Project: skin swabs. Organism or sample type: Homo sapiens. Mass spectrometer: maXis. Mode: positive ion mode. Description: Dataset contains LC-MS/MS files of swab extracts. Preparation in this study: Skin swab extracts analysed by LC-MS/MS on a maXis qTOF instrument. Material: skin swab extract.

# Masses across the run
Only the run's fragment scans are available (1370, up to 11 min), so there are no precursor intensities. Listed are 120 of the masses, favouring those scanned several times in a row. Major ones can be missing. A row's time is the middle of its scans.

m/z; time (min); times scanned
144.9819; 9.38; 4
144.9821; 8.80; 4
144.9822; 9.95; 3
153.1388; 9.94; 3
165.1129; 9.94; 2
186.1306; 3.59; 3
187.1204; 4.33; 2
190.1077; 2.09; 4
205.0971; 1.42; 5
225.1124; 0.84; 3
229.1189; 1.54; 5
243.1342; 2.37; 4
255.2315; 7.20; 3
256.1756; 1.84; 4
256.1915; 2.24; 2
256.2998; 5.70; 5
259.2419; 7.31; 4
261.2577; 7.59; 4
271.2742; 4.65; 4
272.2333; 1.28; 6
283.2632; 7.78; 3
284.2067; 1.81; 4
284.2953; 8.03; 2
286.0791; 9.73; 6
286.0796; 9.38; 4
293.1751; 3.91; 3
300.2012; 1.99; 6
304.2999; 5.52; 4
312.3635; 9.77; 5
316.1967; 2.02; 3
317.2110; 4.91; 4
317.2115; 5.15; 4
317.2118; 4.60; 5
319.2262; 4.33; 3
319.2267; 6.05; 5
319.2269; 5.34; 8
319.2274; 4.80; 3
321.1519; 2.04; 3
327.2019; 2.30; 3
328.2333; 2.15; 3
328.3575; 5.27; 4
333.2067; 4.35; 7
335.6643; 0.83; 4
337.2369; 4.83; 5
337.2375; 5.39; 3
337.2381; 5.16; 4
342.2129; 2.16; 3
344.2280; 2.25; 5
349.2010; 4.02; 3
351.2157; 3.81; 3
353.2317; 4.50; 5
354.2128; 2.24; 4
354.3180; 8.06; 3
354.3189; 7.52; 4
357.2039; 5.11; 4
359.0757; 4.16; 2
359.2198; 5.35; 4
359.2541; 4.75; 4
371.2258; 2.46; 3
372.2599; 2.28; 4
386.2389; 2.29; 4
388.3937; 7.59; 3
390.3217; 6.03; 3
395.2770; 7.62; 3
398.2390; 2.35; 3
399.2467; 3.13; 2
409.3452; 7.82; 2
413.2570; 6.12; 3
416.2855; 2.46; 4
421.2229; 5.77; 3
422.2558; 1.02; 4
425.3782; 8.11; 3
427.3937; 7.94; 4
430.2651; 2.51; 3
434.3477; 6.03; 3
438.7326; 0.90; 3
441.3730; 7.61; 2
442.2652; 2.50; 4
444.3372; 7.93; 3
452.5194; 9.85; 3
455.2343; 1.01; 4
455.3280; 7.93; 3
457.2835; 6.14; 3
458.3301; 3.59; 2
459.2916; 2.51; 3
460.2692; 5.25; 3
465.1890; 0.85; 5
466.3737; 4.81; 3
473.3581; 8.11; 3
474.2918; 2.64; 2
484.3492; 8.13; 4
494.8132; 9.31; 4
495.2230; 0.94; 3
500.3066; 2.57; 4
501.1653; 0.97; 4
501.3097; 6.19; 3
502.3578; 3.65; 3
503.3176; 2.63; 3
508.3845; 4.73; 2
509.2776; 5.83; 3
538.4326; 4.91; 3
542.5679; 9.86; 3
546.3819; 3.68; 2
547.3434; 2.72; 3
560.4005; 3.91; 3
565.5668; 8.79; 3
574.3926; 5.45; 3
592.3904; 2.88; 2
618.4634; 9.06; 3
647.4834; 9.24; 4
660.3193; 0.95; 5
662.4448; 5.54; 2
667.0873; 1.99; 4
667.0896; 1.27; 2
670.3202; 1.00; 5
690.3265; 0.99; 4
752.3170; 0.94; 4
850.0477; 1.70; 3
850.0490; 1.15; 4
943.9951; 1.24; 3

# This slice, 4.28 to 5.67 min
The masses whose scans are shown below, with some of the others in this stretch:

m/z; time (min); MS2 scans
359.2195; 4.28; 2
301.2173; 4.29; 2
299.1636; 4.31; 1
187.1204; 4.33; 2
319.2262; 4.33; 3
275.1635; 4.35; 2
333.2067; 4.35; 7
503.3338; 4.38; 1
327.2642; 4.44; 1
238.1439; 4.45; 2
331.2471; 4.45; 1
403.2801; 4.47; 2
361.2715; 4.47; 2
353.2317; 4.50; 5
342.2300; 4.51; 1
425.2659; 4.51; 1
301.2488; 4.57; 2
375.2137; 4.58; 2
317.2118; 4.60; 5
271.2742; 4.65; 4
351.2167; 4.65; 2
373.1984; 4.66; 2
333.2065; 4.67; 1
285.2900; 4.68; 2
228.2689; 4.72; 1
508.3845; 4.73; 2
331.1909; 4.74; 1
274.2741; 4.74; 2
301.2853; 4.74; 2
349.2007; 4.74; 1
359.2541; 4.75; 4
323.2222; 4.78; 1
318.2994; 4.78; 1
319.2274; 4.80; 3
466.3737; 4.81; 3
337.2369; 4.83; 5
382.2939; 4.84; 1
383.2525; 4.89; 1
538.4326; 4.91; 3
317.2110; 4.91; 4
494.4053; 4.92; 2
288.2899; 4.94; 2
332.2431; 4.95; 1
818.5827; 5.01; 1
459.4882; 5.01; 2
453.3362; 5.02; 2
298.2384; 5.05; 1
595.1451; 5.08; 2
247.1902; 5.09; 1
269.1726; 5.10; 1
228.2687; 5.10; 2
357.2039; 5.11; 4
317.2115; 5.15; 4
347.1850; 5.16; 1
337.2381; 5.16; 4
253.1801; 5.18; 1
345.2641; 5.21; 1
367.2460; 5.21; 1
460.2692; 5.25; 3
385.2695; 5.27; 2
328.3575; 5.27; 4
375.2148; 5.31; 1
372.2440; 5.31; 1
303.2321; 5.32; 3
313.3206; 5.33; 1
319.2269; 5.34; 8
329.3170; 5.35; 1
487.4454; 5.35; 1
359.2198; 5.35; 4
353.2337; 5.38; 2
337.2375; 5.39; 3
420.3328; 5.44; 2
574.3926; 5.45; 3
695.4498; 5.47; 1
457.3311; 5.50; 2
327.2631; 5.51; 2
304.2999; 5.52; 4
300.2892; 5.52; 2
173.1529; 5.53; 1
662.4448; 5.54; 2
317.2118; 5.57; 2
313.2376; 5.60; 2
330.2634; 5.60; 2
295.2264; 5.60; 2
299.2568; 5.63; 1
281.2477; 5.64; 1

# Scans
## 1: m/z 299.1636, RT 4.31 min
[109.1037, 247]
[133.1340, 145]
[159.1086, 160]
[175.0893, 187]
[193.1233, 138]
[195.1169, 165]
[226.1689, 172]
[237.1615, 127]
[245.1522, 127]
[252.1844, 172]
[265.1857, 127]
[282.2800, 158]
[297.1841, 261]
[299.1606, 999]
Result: Ion formula C17H24NaO3+; adduct and structure open. This ion alone may not settle the call.

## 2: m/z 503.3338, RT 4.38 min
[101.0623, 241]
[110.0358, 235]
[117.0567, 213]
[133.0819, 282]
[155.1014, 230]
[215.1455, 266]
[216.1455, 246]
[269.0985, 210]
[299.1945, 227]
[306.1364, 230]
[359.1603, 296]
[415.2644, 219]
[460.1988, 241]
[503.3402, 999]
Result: Best ion formula, uncertain: C30H47O6+. This spectrum alone may not be enough to confirm it. Much of the strong signal is not assigned to this ion.

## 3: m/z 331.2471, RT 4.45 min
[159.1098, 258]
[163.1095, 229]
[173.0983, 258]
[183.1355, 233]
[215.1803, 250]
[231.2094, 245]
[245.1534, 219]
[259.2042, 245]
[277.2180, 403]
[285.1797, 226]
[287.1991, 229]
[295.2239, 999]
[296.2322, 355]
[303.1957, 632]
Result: Best ion formula, uncertain: C18H35O5+. Much of the strong signal is not assigned to this ion.

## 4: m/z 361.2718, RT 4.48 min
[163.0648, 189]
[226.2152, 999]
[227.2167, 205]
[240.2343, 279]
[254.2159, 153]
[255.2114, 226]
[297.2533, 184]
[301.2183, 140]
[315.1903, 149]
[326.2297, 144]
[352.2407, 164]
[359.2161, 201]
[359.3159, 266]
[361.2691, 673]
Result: Best ion formula, uncertain: C18H37N2O5+. This scan alone may not settle the call.

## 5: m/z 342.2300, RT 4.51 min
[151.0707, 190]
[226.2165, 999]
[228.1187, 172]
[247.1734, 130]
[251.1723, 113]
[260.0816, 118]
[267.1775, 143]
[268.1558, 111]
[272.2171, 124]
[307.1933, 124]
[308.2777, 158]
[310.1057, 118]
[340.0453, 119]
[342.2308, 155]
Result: Best ion formula, uncertain: C18H32NO5+. This scan alone may not settle the call. Estimated probability 0.80.
Annotated peaks: m/z 226.2165 C14H28NO+ loss of C4H4O4; m/z 268.1558 C14H22NO4+ loss of C4H10O; m/z 307.1933 C18H27O4+ loss of H2O + NH3; m/z 342.2308 precursor

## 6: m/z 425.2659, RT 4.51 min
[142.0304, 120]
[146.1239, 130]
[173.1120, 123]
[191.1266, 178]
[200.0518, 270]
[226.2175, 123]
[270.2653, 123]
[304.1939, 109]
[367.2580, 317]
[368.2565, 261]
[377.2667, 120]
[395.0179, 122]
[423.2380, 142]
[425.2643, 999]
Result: Best ion formula, uncertain: C20H38N2NaO6+. This scan alone may not settle the call. Estimated probability 0.70.
Candidates for C20H38N2O6 [M+Na]+, with the chance of each: CCCCCCCCCCCC(=O)N(CCO)CCN(CC(=O)O)CC(=O)O: 0.29; CCCCCCCCCCCCN(CCN(CC(=O)O)CC(=O)O)CC(=O)O: 0.04; not listed: 0.67
Annotated peaks: m/z 191.1266 C9H19O4+; m/z 200.0518 C6H11NNaO5+; m/z 226.2175 C14H28NO+ loss of C6H10NNaO5; m/z 304.1939 C18H26NO3+; m/z 377.2667 C18H37N2O6+ loss of C2HNa; m/z 425.2643 precursor

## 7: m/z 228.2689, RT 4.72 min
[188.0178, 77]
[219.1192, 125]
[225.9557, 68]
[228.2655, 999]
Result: Best ion formula, uncertain: C15H34N+.

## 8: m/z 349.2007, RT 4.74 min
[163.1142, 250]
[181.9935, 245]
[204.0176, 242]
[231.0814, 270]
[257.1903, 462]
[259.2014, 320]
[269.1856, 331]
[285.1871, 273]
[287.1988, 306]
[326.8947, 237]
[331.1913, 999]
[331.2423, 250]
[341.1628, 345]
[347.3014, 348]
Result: Ion formula C20H29O5+; adduct and structure open. Much of the strong signal is not assigned to this ion.

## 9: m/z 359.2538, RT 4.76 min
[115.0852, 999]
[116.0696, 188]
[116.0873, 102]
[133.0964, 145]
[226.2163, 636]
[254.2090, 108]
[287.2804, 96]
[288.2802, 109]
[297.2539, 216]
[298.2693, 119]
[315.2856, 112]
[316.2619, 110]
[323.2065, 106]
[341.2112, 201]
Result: Likely formula C18H34N2O5 ([M+H]+, ion C18H35N2O5+). Estimated probability 0.84. Class: Carboxylic acids and derivatives. This scan alone may not settle the call.
Annotated peaks: m/z 115.0852 C5H11N2O+; m/z 116.0696 C5H10NO2+; m/z 133.0964 C5H13N2O2+; m/z 226.2163 C14H28NO+ loss of C4H7NO4; m/z 254.2090 C15H28NO2+ loss of C3H7NO3; m/z 297.2539 C17H33N2O2+ loss of CH2O3

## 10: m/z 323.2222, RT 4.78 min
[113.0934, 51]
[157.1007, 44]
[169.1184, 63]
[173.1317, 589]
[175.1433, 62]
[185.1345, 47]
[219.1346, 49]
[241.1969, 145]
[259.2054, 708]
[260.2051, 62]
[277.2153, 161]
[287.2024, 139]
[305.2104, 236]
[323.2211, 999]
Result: Ion formula C19H31O4+; adduct and structure open. Estimated probability 0.99.
Annotated peaks: m/z 157.1007 C12H13+; m/z 173.1317 C13H17+ loss of C6H14O4; m/z 241.1969 C18H25+; m/z 259.2054 C18H27O+ loss of CH2O2 + H2O; m/z 277.2153 C18H29O2+ loss of CH2O2; m/z 287.2024 C19H27O2+ loss of 2 H2O; m/z 305.2104 C19H29O3+ loss of H2O; m/z 323.2211 precursor

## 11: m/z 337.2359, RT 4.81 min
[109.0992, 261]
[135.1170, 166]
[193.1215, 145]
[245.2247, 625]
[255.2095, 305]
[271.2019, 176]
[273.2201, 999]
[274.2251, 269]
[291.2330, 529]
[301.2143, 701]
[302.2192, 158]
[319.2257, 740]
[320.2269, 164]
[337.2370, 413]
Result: Likely formula C20H32O4 ([M+H]+, ion C20H33O4+). Estimated probability 0.96.
Annotated peaks: m/z 109.0992 C8H13+; m/z 135.1170 C10H15+; m/z 193.1215 C12H17O2+ loss of C8H16O2; m/z 245.2247 C18H29+ loss of C2H4O4; m/z 255.2095 C19H27+; m/z 273.2201 C19H29O+ loss of CH2O2 + H2O; m/z 291.2330 C19H31O2+ loss of CH2O2; m/z 301.2143 C20H29O2+ loss of 2 H2O; m/z 319.2257 C20H31O3+ loss of H2O; m/z 337.2370 precursor

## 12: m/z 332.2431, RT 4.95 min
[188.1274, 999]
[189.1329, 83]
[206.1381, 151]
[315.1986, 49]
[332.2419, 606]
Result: Likely formula C17H33NO5 ([M+H]+, ion C17H34NO5+). Estimated probability 0.93. Class: Fatty Acyls.
Candidates for C17H33NO5 [M+H]+, with the chance of each: CCCCCCCC(=O)OCCCNC(=O)C(O)C(C)(C)CO (in silico): 0.18; not listed: 0.82
Annotated peaks: m/z 188.1274 C9H18NO3+ loss of C8H16O2; m/z 206.1381 C9H20NO4+ loss of C8H14O; m/z 332.2419 precursor

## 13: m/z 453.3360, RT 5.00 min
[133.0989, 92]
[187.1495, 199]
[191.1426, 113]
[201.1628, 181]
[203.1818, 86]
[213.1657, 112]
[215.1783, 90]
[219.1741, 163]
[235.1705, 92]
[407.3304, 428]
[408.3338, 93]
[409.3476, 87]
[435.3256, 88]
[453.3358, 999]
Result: Ion formula C30H45O3+; adduct and structure open. Estimated probability 1.00.
Annotated peaks: m/z 187.1495 C14H19+; m/z 191.1426 C13H19O+; m/z 201.1628 C15H21+; m/z 213.1657 C16H21+; m/z 215.1783 C16H23+; m/z 219.1741 C15H23O+; m/z 235.1705 C15H23O2+; m/z 407.3304 C29H43O+ loss of CH2O2; m/z 409.3476 C29H45O+ loss of CO2; m/z 435.3256 C30H43O2+ loss of H2O; m/z 453.3358 precursor

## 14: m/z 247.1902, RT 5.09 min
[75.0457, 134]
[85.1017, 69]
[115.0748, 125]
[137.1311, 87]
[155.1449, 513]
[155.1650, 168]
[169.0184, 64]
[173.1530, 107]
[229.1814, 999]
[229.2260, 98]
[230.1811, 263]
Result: A weak lead: MG 10:0, C13H26O4, [M+H]+. Estimated probability 0.67.
Annotated peaks: m/z 75.0457 C3H7O2+ loss of C10H20O2; m/z 85.1017 C6H13+ loss of C7H14O4; m/z 115.0748 C6H11O2+ loss of C7H16O2; m/z 137.1311 C10H17+; m/z 173.1530 C10H21O2+ loss of C3H6O2; m/z 229.1814 C13H25O3+ loss of H2O

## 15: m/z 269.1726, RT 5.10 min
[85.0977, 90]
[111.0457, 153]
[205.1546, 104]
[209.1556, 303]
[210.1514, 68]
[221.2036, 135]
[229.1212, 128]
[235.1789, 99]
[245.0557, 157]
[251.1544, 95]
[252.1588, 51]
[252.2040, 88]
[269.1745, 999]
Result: Comes out with scan 14, and the two masses fit one molecule, C13H26O4, as [M+H]+ there and [M+Na]+ here. So this ion is probably C13H26NaO4+.

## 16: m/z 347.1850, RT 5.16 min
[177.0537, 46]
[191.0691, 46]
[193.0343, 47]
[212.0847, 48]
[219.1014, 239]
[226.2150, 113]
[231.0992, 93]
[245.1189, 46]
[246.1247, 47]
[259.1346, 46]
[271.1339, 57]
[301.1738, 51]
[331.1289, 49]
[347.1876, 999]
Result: Ion formula C20H27O5+; adduct and structure open. Estimated probability 0.98.
Annotated peaks: m/z 177.0537 C10H9O3+ loss of C10H18O2; m/z 191.0691 C11H11O3+ loss of C9H16O2; m/z 219.1014 C13H15O3+ loss of C7H12O2; m/z 231.0992 C14H15O3+ loss of C6H12O2; m/z 245.1189 C15H17O3+ loss of C5H10O2; m/z 259.1346 C16H19O3+ loss of C4H8O2; m/z 271.1339 C17H19O3+ loss of C3H8O2; m/z 347.1876 precursor

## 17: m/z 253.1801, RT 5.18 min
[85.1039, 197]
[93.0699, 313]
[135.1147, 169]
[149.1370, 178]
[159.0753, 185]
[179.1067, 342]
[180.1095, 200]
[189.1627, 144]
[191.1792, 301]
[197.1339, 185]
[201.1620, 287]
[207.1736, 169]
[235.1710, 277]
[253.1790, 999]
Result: Ion formula C15H25O3+; adduct and structure open. Estimated probability 0.98.
Annotated peaks: m/z 93.0699 C7H9+ loss of C8H16O3; m/z 135.1147 C10H15+ loss of C5H10O3; m/z 179.1067 C11H15O2+ loss of C4H10O; m/z 189.1627 C14H21+ loss of CH2O2 + H2O; m/z 191.1792 C14H23+ loss of CH2O3; m/z 207.1736 C14H23O+ loss of CH2O2; m/z 235.1710 C15H23O2+ loss of H2O; m/z 253.1790 precursor

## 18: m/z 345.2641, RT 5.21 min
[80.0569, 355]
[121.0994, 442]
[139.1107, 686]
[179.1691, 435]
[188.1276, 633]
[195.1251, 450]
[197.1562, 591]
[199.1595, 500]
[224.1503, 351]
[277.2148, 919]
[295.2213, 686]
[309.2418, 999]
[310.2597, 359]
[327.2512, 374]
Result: Best ion formula, uncertain: C19H37O5+. Much of the strong signal is not assigned to this ion.

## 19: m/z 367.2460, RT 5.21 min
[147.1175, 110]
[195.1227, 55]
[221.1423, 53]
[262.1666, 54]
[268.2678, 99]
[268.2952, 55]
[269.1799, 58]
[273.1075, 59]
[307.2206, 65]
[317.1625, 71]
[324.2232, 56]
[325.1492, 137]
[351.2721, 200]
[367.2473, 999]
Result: Best ion formula, uncertain: C19H36NaO5+. This ion alone may not settle the call.

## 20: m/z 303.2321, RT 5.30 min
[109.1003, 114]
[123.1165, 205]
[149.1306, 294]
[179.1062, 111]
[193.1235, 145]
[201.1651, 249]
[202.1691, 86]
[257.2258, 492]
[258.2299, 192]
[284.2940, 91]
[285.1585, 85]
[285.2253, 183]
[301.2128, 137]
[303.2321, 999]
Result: Ion formula C20H31O2+; adduct and structure open. Estimated probability 1.00.
Annotated peaks: m/z 109.1003 C8H13+ loss of C12H18O2; m/z 123.1165 C9H15+ loss of C11H16O2; m/z 149.1306 C11H17+ loss of C9H14O2; m/z 179.1062 C11H15O2+ loss of C9H16; m/z 193.1235 C12H17O2+ loss of C8H14; m/z 201.1651 C15H21+ loss of C5H10O2; m/z 257.2258 C19H29+ loss of CH2O2; m/z 303.2321 precursor

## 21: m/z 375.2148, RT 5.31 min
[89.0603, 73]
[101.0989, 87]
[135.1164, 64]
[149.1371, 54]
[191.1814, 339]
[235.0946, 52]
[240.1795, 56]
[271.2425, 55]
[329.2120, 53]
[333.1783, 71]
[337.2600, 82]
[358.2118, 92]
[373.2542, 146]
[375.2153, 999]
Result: Best ion formula, uncertain: C20H32NaO5+. This ion alone may not settle the call.

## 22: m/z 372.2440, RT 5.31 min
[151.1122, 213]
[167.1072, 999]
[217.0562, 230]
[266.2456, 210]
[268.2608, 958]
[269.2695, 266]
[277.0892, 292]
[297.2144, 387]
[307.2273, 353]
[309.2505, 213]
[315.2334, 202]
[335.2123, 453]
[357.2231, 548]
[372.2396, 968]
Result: Losses from the precursor: C2H5NO2 to 297.2144.

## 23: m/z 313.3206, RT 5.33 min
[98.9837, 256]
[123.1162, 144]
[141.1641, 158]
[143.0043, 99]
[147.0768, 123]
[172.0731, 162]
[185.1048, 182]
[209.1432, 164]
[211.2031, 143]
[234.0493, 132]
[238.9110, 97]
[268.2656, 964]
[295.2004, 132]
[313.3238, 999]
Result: [M+H]+ of C19H40N2O; probably N-[3-(dimethylamino)propyl]tetradecanamide, CCCCCCCCCCCCCC(=O)NCCCN(C)C or a near isomer. Estimated probability 0.76. Class: Fatty Acyls. This scan alone may not settle the call.
Annotated peaks: m/z 123.1162 C9H15+; m/z 141.1641 C10H21+ loss of C9H20N2O; m/z 211.2031 C14H27O+ loss of C5H14N2; m/z 268.2656 C17H34NO+ loss of C2H7N; m/z 313.3238 precursor

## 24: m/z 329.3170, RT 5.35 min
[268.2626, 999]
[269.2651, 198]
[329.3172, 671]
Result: Likely formula C19H40N2O2 ([M+H]+, ion C19H41N2O2+). Estimated probability 0.96.
Candidates for C19H40N2O2 [M+H]+, with the chance of each: N,N-dimethyl-3-(tetradecanoylamino)propan-1-amine oxide, CCCCCCCCCCCCCC(=O)NCCC[N+](C)(C)[O-]: 0.46; not listed: 0.54
Annotated peaks: m/z 268.2626 C17H34NO+ loss of C2H7NO; m/z 329.3172 precursor

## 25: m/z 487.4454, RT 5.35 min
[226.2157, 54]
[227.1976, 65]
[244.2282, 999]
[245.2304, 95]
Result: Ion formula C28H59N2O4+; adduct and structure open. Estimated probability 0.93.
Annotated peaks: m/z 226.2157 C14H28NO+; m/z 227.1976 C14H27O2+; m/z 244.2282 C14H30NO2+

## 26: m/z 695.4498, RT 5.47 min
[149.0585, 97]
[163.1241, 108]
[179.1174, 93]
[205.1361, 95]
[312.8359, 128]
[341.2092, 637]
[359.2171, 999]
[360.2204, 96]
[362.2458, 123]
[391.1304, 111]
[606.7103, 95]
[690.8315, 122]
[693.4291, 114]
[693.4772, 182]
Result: Best ion formula, uncertain: C40H64NaO8+. Estimated probability 0.51.

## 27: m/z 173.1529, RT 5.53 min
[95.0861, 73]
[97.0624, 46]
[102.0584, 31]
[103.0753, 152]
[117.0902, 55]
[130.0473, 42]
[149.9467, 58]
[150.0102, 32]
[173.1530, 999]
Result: Likely formula C10H20O2 ([M+H]+, ion C10H21O2+). Estimated probability 0.97.
Candidates for C10H20O2 [M+H]+, with the chance of each: Methyl nonanoate, CCCCCCCCC(=O)OC: 0.43; Capric acid, CCCCCCCCCC(=O)O: 0.10; 2-Methylbutyl 2-methylbutanoate, CCC(C)COC(=O)C(C)CC: 0.04; not listed: 0.43
Annotated peaks: m/z 95.0861 C7H11+; m/z 103.0753 C5H11O2+ loss of C5H10; m/z 117.0902 C6H13O2+ loss of C4H8; m/z 173.1530 precursor

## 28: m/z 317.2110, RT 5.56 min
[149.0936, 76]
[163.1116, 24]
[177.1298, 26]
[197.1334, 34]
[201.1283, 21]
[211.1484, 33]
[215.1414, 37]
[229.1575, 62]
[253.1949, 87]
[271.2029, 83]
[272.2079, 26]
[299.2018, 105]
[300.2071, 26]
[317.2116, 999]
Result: Ion formula C20H29O3+; adduct and structure open. Estimated probability 1.00. Class: Prenol lipids.
Annotated peaks: m/z 163.1116 C11H15O+ loss of C9H14O2; m/z 197.1334 C15H17+ loss of C5H12O3; m/z 201.1283 C14H17O+ loss of C6H12O2; m/z 211.1484 C16H19+ loss of C4H10O3; m/z 215.1414 C15H19O+ loss of C5H10O2; m/z 229.1575 C16H21O+ loss of C4H8O2; m/z 253.1949 C19H25+ loss of CH2O2 + H2O; m/z 271.2029 C19H27O+ loss of CH2O2; m/z 299.2018 C20H27O2+ loss of H2O; m/z 317.2116 precursor

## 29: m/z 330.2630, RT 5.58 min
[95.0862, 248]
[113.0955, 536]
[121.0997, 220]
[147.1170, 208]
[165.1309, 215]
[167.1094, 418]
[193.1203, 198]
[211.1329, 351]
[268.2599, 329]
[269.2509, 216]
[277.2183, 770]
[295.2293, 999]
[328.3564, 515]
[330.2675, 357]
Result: Best ion formula, uncertain: C18H36NO4+. Estimated probability 0.84.
Annotated peaks: m/z 95.0862 C7H11+; m/z 113.0955 C7H13O+; m/z 121.0997 C9H13+; m/z 147.1170 C11H15+; m/z 268.2599 C17H34NO+ loss of CH2O3; m/z 277.2183 C18H29O2+ loss of 2 H2O + NH3; m/z 295.2293 C18H31O3+ loss of H2O + NH3

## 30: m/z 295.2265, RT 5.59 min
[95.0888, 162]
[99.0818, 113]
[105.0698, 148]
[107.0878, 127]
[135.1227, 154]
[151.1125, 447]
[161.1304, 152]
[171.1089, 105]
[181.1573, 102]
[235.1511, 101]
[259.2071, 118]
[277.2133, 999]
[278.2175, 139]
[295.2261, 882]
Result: Likely formula C18H30O3 ([M+H]+, ion C18H31O3+). Estimated probability 0.81.
Annotated peaks: m/z 99.0818 C6H11O+ loss of C12H20O2; m/z 105.0698 C8H9+ loss of C10H22O3; m/z 151.1125 C10H15O+ loss of C8H16O2; m/z 161.1304 C12H17+ loss of C6H14O3; m/z 181.1573 C12H21O+ loss of C6H10O2; m/z 259.2071 C18H27O+ loss of 2 H2O; m/z 277.2133 C18H29O2+ loss of H2O; m/z 295.2261 precursor

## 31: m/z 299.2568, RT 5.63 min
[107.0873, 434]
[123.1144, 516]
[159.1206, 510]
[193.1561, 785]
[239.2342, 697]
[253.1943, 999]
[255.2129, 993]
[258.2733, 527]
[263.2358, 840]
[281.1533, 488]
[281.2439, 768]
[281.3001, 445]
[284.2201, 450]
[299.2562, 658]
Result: Best ion formula, uncertain: C18H35O3+. Much of the strong signal is not assigned to this ion.

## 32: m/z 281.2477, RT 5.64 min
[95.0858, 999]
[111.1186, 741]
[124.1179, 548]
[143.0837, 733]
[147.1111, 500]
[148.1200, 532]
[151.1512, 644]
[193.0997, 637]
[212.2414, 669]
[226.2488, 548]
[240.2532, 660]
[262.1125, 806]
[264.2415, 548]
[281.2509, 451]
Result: Low-mass fragments fit 111.1186 C8H15+.

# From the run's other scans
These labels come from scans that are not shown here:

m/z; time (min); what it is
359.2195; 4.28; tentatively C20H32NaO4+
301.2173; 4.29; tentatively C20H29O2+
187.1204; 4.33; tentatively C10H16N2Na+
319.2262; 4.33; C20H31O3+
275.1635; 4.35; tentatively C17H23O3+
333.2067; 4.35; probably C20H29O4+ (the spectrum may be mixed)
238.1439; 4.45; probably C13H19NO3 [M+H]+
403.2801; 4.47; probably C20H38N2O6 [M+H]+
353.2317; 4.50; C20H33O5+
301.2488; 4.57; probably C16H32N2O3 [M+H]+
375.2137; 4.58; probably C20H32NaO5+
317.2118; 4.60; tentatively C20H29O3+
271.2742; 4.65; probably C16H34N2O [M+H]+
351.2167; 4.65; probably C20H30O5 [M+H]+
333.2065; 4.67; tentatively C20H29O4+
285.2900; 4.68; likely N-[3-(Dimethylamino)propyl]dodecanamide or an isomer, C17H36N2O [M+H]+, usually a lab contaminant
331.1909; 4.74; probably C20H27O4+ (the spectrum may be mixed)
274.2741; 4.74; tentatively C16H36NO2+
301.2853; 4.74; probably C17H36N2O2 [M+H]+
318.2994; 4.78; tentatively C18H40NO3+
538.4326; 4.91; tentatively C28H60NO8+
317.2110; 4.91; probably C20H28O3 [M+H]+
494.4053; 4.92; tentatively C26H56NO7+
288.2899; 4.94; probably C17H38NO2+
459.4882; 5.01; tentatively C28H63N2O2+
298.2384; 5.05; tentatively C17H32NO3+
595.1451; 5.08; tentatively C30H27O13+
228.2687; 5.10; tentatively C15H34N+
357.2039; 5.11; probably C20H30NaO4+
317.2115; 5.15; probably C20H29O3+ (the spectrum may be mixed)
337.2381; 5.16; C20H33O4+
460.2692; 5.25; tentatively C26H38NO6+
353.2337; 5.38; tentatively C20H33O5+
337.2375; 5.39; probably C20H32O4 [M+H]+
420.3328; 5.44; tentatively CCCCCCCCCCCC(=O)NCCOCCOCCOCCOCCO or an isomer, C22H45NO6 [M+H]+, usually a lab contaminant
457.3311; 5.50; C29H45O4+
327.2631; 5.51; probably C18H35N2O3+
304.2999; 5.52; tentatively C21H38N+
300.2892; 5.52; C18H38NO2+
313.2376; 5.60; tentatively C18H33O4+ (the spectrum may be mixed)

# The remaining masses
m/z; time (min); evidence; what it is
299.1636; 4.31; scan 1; probably C17H24NaO3+
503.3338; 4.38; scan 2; tentatively C30H47O6+ (the spectrum may be mixed)
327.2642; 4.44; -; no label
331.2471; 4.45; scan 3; tentatively C18H35O5+ (the spectrum may be mixed)
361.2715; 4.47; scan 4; tentatively C18H37N2O5+
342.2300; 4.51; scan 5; tentatively C18H32NO5+
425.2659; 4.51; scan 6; tentatively C20H38N2NaO6+
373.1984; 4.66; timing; probably [M+Na]+ of the molecule that gives 351.2167 (C20H30O5)
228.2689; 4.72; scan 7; tentatively C15H34N+
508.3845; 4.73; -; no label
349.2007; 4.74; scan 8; probably C20H29O5+ (the spectrum may be mixed)
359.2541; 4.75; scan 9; probably C18H34N2O5 [M+H]+
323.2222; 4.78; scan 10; C19H31O4+
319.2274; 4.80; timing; probably [M+H-H2O]+ of the molecule that gives 337.2369 (C20H32O4)
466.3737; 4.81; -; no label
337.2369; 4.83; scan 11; probably C20H32O4 [M+H]+
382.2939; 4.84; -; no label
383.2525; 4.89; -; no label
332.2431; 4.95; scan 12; probably C17H33NO5 [M+H]+
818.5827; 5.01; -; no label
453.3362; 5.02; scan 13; C30H45O3+
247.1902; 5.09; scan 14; tentatively MG 10:0, C13H26O4 [M+H]+
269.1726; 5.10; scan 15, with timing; probably [M+Na]+ of the molecule that gives 247.1902 (tentatively MG 10:0)
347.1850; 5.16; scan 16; C20H27O5+
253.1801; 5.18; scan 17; C15H25O3+
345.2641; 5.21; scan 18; tentatively C19H37O5+ (the spectrum may be mixed)
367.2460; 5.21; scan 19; tentatively C19H36NaO5+
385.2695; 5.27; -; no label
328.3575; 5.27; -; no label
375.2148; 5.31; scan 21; tentatively C20H32NaO5+
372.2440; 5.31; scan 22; no label
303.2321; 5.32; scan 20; C20H31O2+
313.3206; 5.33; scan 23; likely N-[3-(dimethylamino)propyl]tetradecanamide or an isomer, C19H40N2O [M+H]+, usually a lab contaminant
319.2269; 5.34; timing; probably [M+H-H2O]+ of the molecule that gives 337.2375 (C20H32O4)
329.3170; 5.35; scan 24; probably C19H40N2O2 [M+H]+
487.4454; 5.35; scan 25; C28H59N2O4+
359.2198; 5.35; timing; probably [M+Na]+ of the molecule that gives 337.2375 (C20H32O4)
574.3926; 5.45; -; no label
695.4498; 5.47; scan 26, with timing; probably [2M+Na]+ of the molecule that gives 337.2375 (C20H32O4)
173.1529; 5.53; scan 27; probably C10H20O2 [M+H]+
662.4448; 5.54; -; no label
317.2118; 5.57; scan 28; C20H29O3+
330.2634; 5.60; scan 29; tentatively C18H36NO4+
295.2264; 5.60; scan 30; probably C18H30O3 [M+H]+
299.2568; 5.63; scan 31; tentatively C18H35O3+ (the spectrum may be mixed)
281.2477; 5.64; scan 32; no label

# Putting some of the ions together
- At 4.65 min, 2 masses probably come from one molecule, C20H30O5: 351.2167 [M+H]+ and 373.1984 [M+Na]+.
- At 4.83 min, 2 masses probably come from one molecule, C20H32O4: 337.2369 [M+H]+ and 319.2274 [M+H-H2O]+.
- At 5.09 min, 2 masses probably come from one molecule, tentatively MG 10:0 (C13H26O4): 247.1902 [M+H]+ and 269.1726 [M+Na]+.
- At 5.39 min, 4 masses probably come from one molecule, C20H32O4: 337.2375 [M+H]+, 359.2198 [M+Na]+, 319.2269 [M+H-H2O]+ and 695.4498 [2M+Na]+.